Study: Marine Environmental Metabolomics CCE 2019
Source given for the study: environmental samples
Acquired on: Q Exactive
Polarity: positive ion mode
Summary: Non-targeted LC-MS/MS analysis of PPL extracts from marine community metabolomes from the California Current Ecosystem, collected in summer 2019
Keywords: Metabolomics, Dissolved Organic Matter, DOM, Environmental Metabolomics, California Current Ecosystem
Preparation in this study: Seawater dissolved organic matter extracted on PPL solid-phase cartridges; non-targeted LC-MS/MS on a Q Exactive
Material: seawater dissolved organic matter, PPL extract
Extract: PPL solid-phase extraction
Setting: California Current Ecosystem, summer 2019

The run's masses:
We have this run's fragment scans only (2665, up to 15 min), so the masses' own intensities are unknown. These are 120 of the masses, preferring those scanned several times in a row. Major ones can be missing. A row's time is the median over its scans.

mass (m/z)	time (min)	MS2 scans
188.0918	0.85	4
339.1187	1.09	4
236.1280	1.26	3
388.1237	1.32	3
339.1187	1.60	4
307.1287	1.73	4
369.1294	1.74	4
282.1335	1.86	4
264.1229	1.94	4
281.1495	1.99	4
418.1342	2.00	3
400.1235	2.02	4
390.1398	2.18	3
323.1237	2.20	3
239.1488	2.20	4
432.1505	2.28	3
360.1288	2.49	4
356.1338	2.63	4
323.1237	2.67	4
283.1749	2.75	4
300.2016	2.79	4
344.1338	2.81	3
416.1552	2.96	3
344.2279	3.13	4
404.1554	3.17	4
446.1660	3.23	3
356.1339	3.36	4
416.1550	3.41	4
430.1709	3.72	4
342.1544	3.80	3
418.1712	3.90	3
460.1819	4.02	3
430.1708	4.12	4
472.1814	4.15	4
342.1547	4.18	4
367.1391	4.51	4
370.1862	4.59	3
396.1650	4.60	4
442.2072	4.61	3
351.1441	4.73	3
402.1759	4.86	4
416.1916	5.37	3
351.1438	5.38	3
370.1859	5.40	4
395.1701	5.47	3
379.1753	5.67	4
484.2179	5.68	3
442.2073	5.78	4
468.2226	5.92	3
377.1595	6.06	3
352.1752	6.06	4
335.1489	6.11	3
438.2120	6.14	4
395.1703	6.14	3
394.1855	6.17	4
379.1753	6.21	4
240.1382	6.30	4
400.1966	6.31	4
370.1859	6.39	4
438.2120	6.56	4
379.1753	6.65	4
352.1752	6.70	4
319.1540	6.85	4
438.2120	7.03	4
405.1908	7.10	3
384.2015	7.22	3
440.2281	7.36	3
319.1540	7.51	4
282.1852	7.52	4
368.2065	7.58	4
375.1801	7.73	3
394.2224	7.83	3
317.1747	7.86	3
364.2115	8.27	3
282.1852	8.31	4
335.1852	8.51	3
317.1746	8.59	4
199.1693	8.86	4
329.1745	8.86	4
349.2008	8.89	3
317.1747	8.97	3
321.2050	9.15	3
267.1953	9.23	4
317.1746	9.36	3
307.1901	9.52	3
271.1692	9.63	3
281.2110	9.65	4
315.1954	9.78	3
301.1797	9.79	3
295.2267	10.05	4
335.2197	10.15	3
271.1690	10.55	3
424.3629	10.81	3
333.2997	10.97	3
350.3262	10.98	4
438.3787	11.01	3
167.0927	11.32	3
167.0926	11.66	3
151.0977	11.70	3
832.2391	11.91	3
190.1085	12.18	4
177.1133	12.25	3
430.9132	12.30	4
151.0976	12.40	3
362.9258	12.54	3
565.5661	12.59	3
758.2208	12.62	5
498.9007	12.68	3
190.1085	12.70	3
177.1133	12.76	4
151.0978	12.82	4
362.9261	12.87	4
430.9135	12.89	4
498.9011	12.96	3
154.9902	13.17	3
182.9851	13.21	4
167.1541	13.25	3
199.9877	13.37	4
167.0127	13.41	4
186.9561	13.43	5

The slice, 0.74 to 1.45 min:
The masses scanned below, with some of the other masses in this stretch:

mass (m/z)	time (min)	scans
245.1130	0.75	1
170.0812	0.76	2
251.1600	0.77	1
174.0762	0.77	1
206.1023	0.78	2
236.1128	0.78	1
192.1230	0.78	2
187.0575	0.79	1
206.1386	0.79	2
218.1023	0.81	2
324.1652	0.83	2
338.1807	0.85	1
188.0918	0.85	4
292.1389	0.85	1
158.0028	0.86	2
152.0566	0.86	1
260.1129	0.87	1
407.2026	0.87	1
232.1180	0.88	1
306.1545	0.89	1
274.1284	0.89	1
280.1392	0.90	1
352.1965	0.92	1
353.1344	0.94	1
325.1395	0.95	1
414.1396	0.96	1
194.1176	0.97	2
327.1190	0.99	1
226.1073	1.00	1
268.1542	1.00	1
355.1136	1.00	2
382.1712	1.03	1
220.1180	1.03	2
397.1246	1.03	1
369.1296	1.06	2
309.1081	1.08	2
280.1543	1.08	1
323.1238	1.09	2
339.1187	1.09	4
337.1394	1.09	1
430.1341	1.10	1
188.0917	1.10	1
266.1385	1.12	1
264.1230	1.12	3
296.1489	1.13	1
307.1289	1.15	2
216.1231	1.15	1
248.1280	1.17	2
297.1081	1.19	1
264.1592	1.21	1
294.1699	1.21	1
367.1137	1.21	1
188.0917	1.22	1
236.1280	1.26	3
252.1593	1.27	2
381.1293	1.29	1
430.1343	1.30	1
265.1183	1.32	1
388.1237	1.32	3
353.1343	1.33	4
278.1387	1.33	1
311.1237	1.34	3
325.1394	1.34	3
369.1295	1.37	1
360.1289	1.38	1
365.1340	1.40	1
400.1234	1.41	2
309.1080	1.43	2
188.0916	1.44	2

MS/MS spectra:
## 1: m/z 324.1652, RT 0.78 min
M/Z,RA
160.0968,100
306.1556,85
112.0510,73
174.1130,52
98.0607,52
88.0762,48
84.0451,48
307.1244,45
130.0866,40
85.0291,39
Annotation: C13H26NO8+; most likely C13H25NO8 as [M+H]+. No structure assigned.
Annotated peaks:
  306.1556: C13H24NO7+ (loss of H2O)
  174.1130: C8H16NO3+
  160.0968: C7H14NO3+
  130.0866: C6H12NO2+
  98.0607: C5H8NO+
  88.0762: C4H10NO+
  85.0291: C4H5O2+
  84.0451: C4H6NO+

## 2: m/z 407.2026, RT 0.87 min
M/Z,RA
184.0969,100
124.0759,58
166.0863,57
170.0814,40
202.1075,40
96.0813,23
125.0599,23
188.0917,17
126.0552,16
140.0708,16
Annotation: C17H31N2O9+; most likely C17H30N2O9 as [M+H]+. No structure assigned.
Annotated peaks:
  202.1075: C9H16NO4+
  188.0917: C8H14NO4+
  184.0969: C9H14NO3+
  170.0814: C8H12NO3+
  166.0863: C9H12NO2+
  140.0708: C7H10NO2+
  126.0552: C6H8NO2+
  125.0599: C7H9O2+
  124.0759: C7H10NO+
  96.0813: C6H10N+

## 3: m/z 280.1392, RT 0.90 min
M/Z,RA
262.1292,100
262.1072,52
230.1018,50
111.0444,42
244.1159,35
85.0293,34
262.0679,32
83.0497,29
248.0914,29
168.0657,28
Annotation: Best ion formula, uncertain: C11H22NO7+.
Annotated peaks:
  262.1292: C11H20NO6+ (loss of H2O)
  168.0657: C8H10NO3+
  111.0444: C6H7O2+
  85.0293: C4H5O2+
  83.0497: C5H7O+
Ranked candidates for C11H21NO7 [M+H]+:
  COC1OC(C)C(NC(=O)C(O)CCO)C(O)C1O: 0.19
  COC1C(O)OC(C)C(NC(=O)C(O)CCO)C1O: 0.04
  CC(C)(C)OC(=O)NC1C(O)OC(CO)C(O)C1O: 0.03
  not listed: 0.74

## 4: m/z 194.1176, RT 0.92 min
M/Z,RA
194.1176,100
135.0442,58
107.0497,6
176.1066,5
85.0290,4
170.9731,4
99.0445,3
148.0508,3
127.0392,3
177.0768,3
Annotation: The ion is C11H16NO2+. This scan alone may not settle the call.
Annotated peaks:
  194.1176: C11H16NO2+ (precursor)
  135.0442: C8H7O2+ (loss of C3H9N)
  107.0497: C7H7O+ (loss of C4H9NO)
  99.0445: C5H7O2+ (loss of C6H9N)
  85.0290: C4H5O2+

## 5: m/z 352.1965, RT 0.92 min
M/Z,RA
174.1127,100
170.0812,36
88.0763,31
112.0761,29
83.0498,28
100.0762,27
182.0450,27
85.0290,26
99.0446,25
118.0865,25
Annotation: Formula candidates: C15H30NO8+, score 0.84. Under C15H30NO8+: peaks explained: 182.0450 C8H8NO4+, 174.1127 C8H16NO3+, 170.0812 C8H12NO3+, 99.0446 C5H7O2+, 85.0290 C4H5O2+, 83.0498 C5H7O+. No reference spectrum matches.

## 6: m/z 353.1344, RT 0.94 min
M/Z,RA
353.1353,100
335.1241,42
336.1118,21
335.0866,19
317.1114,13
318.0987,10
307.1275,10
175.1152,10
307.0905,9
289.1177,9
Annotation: Best ion formula, uncertain: C16H21N2O7+.
Annotated peaks:
  353.1353: C16H21N2O7+ (precursor)
  335.1241: C16H19N2O6+ (loss of H2O)
  318.0987: C16H16NO6+ (loss of H2O + NH3)
  289.1177: C12H19NO7+•

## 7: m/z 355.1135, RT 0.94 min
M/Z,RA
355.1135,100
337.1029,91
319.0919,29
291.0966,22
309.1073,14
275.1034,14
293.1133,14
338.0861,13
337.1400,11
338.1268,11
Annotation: C15H19N2O8+; most likely C15H18N2O8 as [M+H]+. No structure assigned.

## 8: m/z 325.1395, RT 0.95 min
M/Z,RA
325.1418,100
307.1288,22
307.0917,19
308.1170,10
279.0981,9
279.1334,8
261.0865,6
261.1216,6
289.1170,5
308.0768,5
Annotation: C15H21N2O6+; most likely C15H20N2O6 as [M+H]+. No structure assigned.
Annotated peaks:
  325.1418: C15H21N2O6+ (precursor)
  307.1288: C15H19N2O5+ (loss of H2O)
  279.0981: C13H15N2O5+ (loss of C2H6O)

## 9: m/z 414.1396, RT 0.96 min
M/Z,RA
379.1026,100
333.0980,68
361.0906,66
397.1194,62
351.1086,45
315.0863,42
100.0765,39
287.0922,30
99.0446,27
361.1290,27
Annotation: Best ion formula, uncertain: C18H24NO10+. This scan alone may not settle the call.
Annotated peaks:
  379.1026: C18H19O9+ (loss of H2O + NH3)
  351.1086: C17H19O8+ (loss of CH5NO2)
  333.0980: C17H17O7+
  315.0863: C17H15O6+
  287.0922: C16H15O5+
  99.0446: C5H7O2+

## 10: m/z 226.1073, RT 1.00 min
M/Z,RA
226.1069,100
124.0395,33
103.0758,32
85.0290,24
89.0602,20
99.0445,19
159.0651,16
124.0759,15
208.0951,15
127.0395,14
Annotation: Formula candidates: C11H16NO4+, score 0.86. The first would be C11H15NO4 as [M+H]+. Under C11H16NO4+: fragments: 159.0651 C7H11O4+, 127.0395 C6H7O3+, 124.0759 C7H10NO+, 124.0395 C6H6NO2+, 103.0758 C5H11O2+, 99.0445 C5H7O2+, 89.0602 C4H9O2+, 85.0290 C4H5O2+. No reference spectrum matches.

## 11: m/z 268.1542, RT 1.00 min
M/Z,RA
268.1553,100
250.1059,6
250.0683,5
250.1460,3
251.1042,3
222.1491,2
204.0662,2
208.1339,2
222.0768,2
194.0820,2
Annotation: C14H22NO4+; most likely C14H21NO4 as [M+H]+. No structure assigned. This scan alone may not settle the call.
Annotated peaks:
  268.1553: C14H22NO4+ (precursor)
  222.1491: C13H20NO2+ (loss of CH2O2)
  208.1339: C12H18NO2+ (loss of C2H4O2)
  194.0820: C10H12NO3+ (loss of C4H10O)

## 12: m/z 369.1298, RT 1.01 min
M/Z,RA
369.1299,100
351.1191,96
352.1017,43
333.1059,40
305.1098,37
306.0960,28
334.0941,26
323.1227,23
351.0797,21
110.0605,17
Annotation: Best ion formula, uncertain: C16H21N2O8+. This scan alone may not settle the call.
Annotated peaks:
  369.1299: C16H21N2O8+ (precursor)
  351.1191: C16H19N2O7+ (loss of H2O)
  334.0941: C16H16NO7+ (loss of H2O + NH3)
  110.0605: C6H8NO+

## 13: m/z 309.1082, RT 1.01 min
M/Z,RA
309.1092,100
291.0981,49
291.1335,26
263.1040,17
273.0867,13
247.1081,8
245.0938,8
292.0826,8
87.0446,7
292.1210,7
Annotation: C14H17N2O6+; most likely C14H16N2O6 as [M+H]+. No structure assigned.
Annotated peaks:
  309.1092: C14H17N2O6+ (precursor)
  292.0826: C14H14NO6+ (loss of NH3)
  291.0981: C14H15N2O5+ (loss of H2O)
  263.1040: C13H15N2O4+ (loss of CH2O2)
  247.1081: C13H15N2O3+ (loss of CH2O3)
  245.0938: C13H13N2O3+ (loss of CH2O2 + H2O)
  87.0446: C4H7O2+
Ranked candidates for C14H16N2O6 [M+H]+:
  Indicaxanthin, O=C([O-])C1=CC(=CC=[N+]2CCCC2C(=O)O)CC(C(=O)O)N1: 0.10
  not listed: 0.90

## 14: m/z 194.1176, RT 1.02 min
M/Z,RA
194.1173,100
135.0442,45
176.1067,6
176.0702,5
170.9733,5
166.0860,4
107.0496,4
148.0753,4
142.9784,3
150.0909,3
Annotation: C11H16NO2+; most likely C11H15NO2 as [M+H]+. No structure assigned. This scan alone may not settle the call.
Annotated peaks:
  194.1173: C11H16NO2+ (precursor)
  176.1067: C11H14NO+ (loss of H2O)
  166.0860: C9H12NO2+ (loss of C2H4)
  150.0909: C9H12NO+ (loss of C2H4O)
  148.0753: C9H10NO+ (loss of C2H6O)
  135.0442: C8H7O2+ (loss of C3H9N)
  107.0496: C7H7O+ (loss of C4H9NO)

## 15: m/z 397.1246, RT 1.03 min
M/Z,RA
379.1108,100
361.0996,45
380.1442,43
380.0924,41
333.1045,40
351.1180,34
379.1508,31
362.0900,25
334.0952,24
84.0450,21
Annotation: Neutral losses: H2O + NH3 to 362.0900. Fragments with one fitting formula: 84.0450 C4H6NO+. Formula: undetermined. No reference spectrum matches.

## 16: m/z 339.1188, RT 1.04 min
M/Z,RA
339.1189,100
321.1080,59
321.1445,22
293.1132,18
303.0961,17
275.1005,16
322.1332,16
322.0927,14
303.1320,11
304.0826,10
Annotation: C15H19N2O7+; most likely C15H18N2O7 as [M+H]+. No structure assigned.

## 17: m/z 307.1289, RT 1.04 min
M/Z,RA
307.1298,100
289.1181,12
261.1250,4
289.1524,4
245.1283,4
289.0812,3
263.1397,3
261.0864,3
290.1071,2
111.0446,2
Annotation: Best ion formula, uncertain: C15H19N2O5+.
Annotated peaks:
  307.1298: C15H19N2O5+ (precursor)
  263.1397: C14H19N2O3+ (loss of CO2)
  261.1250: C14H17N2O3+ (loss of CH2O2)
  111.0446: C6H7O2+
Ranked candidates for C15H18N2O5 [M+H]+:
  COc1ccc(C2NC(=O)N(CCCCC(=O)O)C2=O)cc1: 0.06
  COc1ccc(CCN2C(=O)NC(CCC(=O)O)C2=O)cc1: 0.04
  not listed: 0.90

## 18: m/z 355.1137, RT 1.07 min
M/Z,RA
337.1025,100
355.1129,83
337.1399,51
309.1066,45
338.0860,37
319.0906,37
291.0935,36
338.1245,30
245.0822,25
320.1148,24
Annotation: Best ion formula, uncertain: C15H19N2O8+. This scan alone may not settle the call.

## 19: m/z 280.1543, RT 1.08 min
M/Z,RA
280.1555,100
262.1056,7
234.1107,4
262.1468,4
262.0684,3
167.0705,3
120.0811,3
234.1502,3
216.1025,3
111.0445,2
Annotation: Best ion formula, uncertain: C15H22NO4+.
Annotated peaks:
  280.1555: C15H22NO4+ (precursor)
  234.1502: C14H20NO2+ (loss of CH2O2)
  216.1025: C13H14NO2+
  167.0705: C9H11O3+
  120.0811: C8H10N+
  111.0445: C6H7O2+

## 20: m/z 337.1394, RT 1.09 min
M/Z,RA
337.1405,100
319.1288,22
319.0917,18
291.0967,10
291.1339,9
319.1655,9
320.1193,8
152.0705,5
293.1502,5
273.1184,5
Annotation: Best ion formula, uncertain: C16H21N2O6+.
Annotated peaks:
  337.1405: C16H21N2O6+ (precursor)
  319.1288: C16H19N2O5+ (loss of H2O)
  293.1502: C15H21N2O4+ (loss of CO2)
  152.0705: C8H10NO2+

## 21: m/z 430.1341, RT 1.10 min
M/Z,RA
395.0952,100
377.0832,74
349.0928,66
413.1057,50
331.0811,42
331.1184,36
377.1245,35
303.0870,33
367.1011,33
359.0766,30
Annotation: C18H24NO11+; most likely C18H20O11 as [M+NH4]+. No structure assigned.

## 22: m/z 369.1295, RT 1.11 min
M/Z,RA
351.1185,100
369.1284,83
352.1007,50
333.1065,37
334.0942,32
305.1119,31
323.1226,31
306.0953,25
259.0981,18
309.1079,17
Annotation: Best ion formula, uncertain: C16H21N2O8+. This scan alone may not settle the call.

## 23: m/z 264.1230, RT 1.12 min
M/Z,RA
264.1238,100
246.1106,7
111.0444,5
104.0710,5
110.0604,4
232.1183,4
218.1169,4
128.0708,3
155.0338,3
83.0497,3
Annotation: The ion is C14H18NO4+.
Annotated peaks:
  264.1238: C14H18NO4+ (precursor)
  155.0338: C7H7O4+
  128.0708: C6H10NO2+
  111.0444: C6H7O2+
  110.0604: C6H8NO+
  104.0710: C4H10NO2+
  83.0497: C5H7O+

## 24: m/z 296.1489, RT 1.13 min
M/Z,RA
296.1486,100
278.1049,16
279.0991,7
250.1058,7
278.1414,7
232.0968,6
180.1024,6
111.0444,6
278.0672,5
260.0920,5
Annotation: The ion is C15H22NO5+. This ion alone may not settle the call.
Annotated peaks:
  296.1486: C15H22NO5+ (precursor)
  232.0968: C13H14NO3+
  180.1024: C10H14NO2+
  111.0444: C6H7O2+

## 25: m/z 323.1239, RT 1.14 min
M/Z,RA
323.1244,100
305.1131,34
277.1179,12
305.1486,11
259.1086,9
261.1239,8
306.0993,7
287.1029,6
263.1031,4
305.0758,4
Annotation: The ion is C15H19N2O6+.

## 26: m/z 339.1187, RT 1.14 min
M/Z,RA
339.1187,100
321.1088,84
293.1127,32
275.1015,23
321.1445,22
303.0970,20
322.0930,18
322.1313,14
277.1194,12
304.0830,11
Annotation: C15H19N2O7+; most likely C15H18N2O7 as [M+H]+. No structure assigned.
Annotated peaks:
  339.1187: C15H19N2O7+ (precursor)
  322.0930: C15H16NO7+ (loss of NH3)
  321.1088: C15H17N2O6+ (loss of H2O)
  304.0830: C15H14NO6+ (loss of H2O + NH3)
  277.1194: C14H17N2O4+ (loss of CH2O3)
  275.1015: C11H17NO7+•

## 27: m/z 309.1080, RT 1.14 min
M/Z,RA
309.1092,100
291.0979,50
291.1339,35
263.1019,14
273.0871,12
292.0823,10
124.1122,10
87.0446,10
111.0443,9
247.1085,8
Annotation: C14H17N2O6+; most likely C14H16N2O6 as [M+H]+. No structure assigned.
Annotated peaks:
  309.1092: C14H17N2O6+ (precursor)
  292.0823: C14H14NO6+ (loss of NH3)
  291.0979: C14H15N2O5+ (loss of H2O)
  273.0871: C14H13N2O4+ (loss of 2 H2O)
  247.1085: C13H15N2O3+ (loss of CH2O3)
  124.1122: C8H14N+
  111.0443: C6H7O2+
  87.0446: C4H7O2+
Ranked candidates for C14H16N2O6 [M+H]+:
  Indicaxanthin, O=C([O-])C1=CC(=CC=[N+]2CCCC2C(=O)O)CC(C(=O)O)N1: 0.10
  not listed: 0.90

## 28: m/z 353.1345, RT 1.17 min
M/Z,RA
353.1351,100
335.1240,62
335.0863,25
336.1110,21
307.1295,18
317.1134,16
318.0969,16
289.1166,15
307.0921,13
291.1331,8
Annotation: Best ion formula, uncertain: C16H21N2O7+.
Annotated peaks:
  353.1351: C16H21N2O7+ (precursor)
  335.1240: C16H19N2O6+ (loss of H2O)
  317.1134: C16H17N2O5+ (loss of 2 H2O)
  307.1295: C15H19N2O5+ (loss of CH2O2)
  289.1166: C12H19NO7+•

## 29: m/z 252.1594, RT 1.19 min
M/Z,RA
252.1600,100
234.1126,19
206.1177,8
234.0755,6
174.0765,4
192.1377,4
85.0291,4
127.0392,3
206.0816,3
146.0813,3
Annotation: Best ion formula, uncertain: C14H22NO3+.

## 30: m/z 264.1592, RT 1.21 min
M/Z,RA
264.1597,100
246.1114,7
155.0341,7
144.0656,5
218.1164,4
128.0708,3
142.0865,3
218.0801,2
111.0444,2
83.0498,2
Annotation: The ion is C15H22NO3+.
Annotated peaks:
  264.1597: C15H22NO3+ (precursor)
  144.0656: C6H10NO3+
  142.0865: C7H12NO2+
  128.0708: C6H10NO2+
  111.0444: C6H7O2+
  83.0498: C5H7O+

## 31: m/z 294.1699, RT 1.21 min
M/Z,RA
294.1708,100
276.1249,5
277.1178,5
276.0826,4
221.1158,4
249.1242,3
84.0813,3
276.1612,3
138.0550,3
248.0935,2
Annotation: Best ion formula, uncertain: C16H24NO4+.
Annotated peaks:
  294.1708: C16H24NO4+ (precursor)
  276.1612: C16H22NO3+ (loss of H2O)
  138.0550: C7H8NO2+
  84.0813: C5H10N+

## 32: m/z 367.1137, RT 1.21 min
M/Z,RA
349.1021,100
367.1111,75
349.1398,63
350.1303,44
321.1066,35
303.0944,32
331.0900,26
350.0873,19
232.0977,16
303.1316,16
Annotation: Formula: undetermined. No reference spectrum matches.

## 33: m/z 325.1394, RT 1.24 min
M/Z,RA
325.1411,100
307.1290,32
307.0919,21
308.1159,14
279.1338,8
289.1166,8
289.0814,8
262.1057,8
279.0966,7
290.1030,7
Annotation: The ion is C15H21N2O6+. This scan alone may not settle the call.
Annotated peaks:
  325.1411: C15H21N2O6+ (precursor)
  307.1290: C15H19N2O5+ (loss of H2O)
  290.1030: C15H16NO5+ (loss of H2O + NH3)

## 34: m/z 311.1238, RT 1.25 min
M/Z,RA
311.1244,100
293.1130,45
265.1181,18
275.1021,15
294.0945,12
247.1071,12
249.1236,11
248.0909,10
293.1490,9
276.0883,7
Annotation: C14H19N2O6+; most likely C14H18N2O6 as [M+H]+. No structure assigned.

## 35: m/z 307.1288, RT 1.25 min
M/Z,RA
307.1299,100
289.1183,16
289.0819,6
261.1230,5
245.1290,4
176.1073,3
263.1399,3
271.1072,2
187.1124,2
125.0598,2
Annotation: Best ion formula, uncertain: C15H19N2O5+.
Annotated peaks:
  307.1299: C15H19N2O5+ (precursor)
  289.1183: C15H17N2O4+ (loss of H2O)
  263.1399: C14H19N2O3+ (loss of CO2)
  245.1290: C14H17N2O2+ (loss of CH2O3)
  187.1124: C13H15O+
  176.1073: C11H14NO+
  125.0598: C7H9O2+

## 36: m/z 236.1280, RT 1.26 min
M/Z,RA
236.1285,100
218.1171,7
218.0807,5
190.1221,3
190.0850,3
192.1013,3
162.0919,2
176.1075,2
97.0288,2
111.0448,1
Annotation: The ion is C13H18NO3+.
Annotated peaks:
  236.1285: C13H18NO3+ (precursor)
  176.1075: C11H14NO+ (loss of C2H4O2)
  162.0919: C10H12NO+ (loss of C3H6O2)
  111.0448: C6H7O2+
  97.0288: C5H5O2+

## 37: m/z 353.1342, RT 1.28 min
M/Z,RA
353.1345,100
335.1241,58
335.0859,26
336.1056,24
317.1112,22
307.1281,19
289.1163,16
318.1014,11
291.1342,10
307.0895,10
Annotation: Best ion formula, uncertain: C16H21N2O7+.
Annotated peaks:
  353.1345: C16H21N2O7+ (precursor)
  335.1241: C16H19N2O6+ (loss of H2O)
  291.1342: C15H19N2O4+ (loss of CH2O3)
  289.1163: C12H19NO7+•

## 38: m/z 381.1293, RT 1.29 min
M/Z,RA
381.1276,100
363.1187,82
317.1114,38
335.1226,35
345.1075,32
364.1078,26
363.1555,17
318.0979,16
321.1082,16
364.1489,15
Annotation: Formula: undetermined. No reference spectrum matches.

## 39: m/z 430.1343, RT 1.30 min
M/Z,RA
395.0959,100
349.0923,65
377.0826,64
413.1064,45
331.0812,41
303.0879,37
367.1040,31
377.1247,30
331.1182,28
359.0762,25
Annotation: C18H24NO11+; most likely C18H20O11 as [M+NH4]+. No structure assigned.

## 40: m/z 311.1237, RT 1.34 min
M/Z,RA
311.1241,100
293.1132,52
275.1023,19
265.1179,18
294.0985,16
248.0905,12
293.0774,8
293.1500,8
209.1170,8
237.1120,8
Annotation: C14H19N2O6+; most likely C14H18N2O6 as [M+H]+. No structure assigned.
Annotated peaks:
  311.1241: C14H19N2O6+ (precursor)
  294.0985: C14H16NO6+ (loss of NH3)
  293.1132: C14H17N2O5+ (loss of H2O)
  237.1120: C13H17O4+ (loss of CH2N2O2)
  209.1170: C12H17O3+

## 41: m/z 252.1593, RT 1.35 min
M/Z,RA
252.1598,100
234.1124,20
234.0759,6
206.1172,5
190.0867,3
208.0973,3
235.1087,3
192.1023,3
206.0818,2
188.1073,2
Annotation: Best ion formula, uncertain: C14H22NO3+.

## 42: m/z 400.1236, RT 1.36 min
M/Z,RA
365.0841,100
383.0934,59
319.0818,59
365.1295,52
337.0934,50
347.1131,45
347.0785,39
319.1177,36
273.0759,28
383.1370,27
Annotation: Best ion formula, uncertain: C17H22NO10+.
Annotated peaks:
  347.0785: C17H15O8+ (loss of 2 H2O + NH3)
  337.0934: C16H17O8+ (loss of CH5NO2)
  319.0818: C16H15O7+
  273.0759: C15H13O5+

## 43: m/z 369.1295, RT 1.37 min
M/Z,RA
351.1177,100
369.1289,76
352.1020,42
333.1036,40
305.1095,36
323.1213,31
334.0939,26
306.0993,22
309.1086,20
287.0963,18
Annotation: The ion is C16H21N2O8+. This scan alone may not settle the call.

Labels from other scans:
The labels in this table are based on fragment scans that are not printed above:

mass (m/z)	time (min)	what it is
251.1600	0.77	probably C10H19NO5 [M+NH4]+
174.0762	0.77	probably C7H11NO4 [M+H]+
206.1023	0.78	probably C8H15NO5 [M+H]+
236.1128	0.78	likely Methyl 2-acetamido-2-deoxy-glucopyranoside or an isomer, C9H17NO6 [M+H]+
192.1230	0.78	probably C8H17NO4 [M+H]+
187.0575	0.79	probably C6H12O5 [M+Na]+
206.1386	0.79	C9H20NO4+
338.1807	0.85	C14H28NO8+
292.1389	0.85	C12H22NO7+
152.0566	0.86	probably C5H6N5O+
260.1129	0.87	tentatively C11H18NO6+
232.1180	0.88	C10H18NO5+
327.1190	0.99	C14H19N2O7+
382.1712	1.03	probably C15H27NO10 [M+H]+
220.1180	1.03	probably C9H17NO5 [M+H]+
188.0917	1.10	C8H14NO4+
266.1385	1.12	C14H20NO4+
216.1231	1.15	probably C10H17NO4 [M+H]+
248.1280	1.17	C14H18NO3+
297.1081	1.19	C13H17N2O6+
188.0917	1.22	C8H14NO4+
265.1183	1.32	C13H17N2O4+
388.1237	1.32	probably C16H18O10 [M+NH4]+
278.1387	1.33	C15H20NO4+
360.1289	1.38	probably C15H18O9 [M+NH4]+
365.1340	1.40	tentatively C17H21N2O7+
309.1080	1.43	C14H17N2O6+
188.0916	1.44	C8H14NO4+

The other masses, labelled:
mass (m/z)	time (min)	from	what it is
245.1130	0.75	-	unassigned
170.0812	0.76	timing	probably [M+H-2H2O]+ of the molecule that gives 206.1023 (C8H15NO5)
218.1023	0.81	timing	probably [M+H-H2O]+ of the molecule that gives 236.1128 (likely Methyl 2-acetamido-2-deoxy-glucopyranoside or an isomer)
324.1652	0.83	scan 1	probably C13H25NO8 [M+H]+
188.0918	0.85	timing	probably [M+H-H2O]+ of the molecule that gives 206.1023 (C8H15NO5)
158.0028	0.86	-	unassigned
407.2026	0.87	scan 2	probably C17H30N2O9 [M+H]+
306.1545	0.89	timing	probably [M+H-H2O]+ of the molecule that gives 324.1652 (C13H25NO8)
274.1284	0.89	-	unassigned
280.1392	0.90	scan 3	tentatively C11H22NO7+
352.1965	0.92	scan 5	unassigned
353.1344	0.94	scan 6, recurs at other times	tentatively C16H21N2O7+ (perhaps background, or a peak's tail)
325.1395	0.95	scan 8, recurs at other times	probably C15H20N2O6 [M+H]+ (perhaps background, or a peak's tail)
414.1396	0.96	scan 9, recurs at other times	tentatively C18H24NO10+ (perhaps background, or a peak's tail)
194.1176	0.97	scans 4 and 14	probably C11H15NO2 [M+H]+
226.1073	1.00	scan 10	unassigned
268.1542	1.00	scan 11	probably C14H21NO4 [M+H]+
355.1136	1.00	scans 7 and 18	probably C15H18N2O8 [M+H]+
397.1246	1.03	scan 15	unassigned
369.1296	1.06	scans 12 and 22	tentatively C16H21N2O8+
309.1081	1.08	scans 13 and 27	probably C14H16N2O6 [M+H]+
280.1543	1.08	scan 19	tentatively C15H22NO4+
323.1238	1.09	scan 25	probably C15H19N2O6+
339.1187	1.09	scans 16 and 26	probably C15H18N2O7 [M+H]+
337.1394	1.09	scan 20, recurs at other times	tentatively C16H21N2O6+ (perhaps background, or a peak's tail)
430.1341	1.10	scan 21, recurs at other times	probably C18H20O11 [M+NH4]+ (perhaps background, or a peak's tail)
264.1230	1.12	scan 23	C14H18NO4+
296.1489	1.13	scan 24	probably C15H22NO5+
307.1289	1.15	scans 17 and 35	tentatively C15H19N2O5+
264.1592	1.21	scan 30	C15H22NO3+
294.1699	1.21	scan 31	tentatively C16H24NO4+
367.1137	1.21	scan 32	unassigned
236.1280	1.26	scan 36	C13H18NO3+
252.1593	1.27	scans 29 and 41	tentatively C14H22NO3+
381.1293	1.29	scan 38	unassigned
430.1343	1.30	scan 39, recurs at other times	probably C18H20O11 [M+NH4]+ (perhaps background, or a peak's tail)
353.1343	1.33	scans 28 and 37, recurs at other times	tentatively C16H21N2O7+ (perhaps background, or a peak's tail)
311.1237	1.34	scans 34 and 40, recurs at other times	probably C14H18N2O6 [M+H]+ (perhaps background, or a peak's tail)
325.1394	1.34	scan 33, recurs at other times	probably C15H21N2O6+ (perhaps background, or a peak's tail)
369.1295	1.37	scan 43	probably C16H21N2O8+
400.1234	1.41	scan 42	tentatively C17H22NO10+

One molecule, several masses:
- At 0.78 min, 3 masses probably come from one molecule, C8H15NO5: 206.1023 [M+H]+, 188.0918 [M+H-H2O]+ and 170.0812 [M+H-2H2O]+.
- At 0.78 min, 2 masses probably come from one molecule, likely Methyl 2-acetamido-2-deoxy-glucopyranoside or an isomer (C9H17NO6): 236.1128 [M+H]+ and 218.1023 [M+H-H2O]+.
- At 0.83 min, 2 masses probably come from one molecule, C13H25NO8: 324.1652 [M+H]+ and 306.1545 [M+H-H2O]+.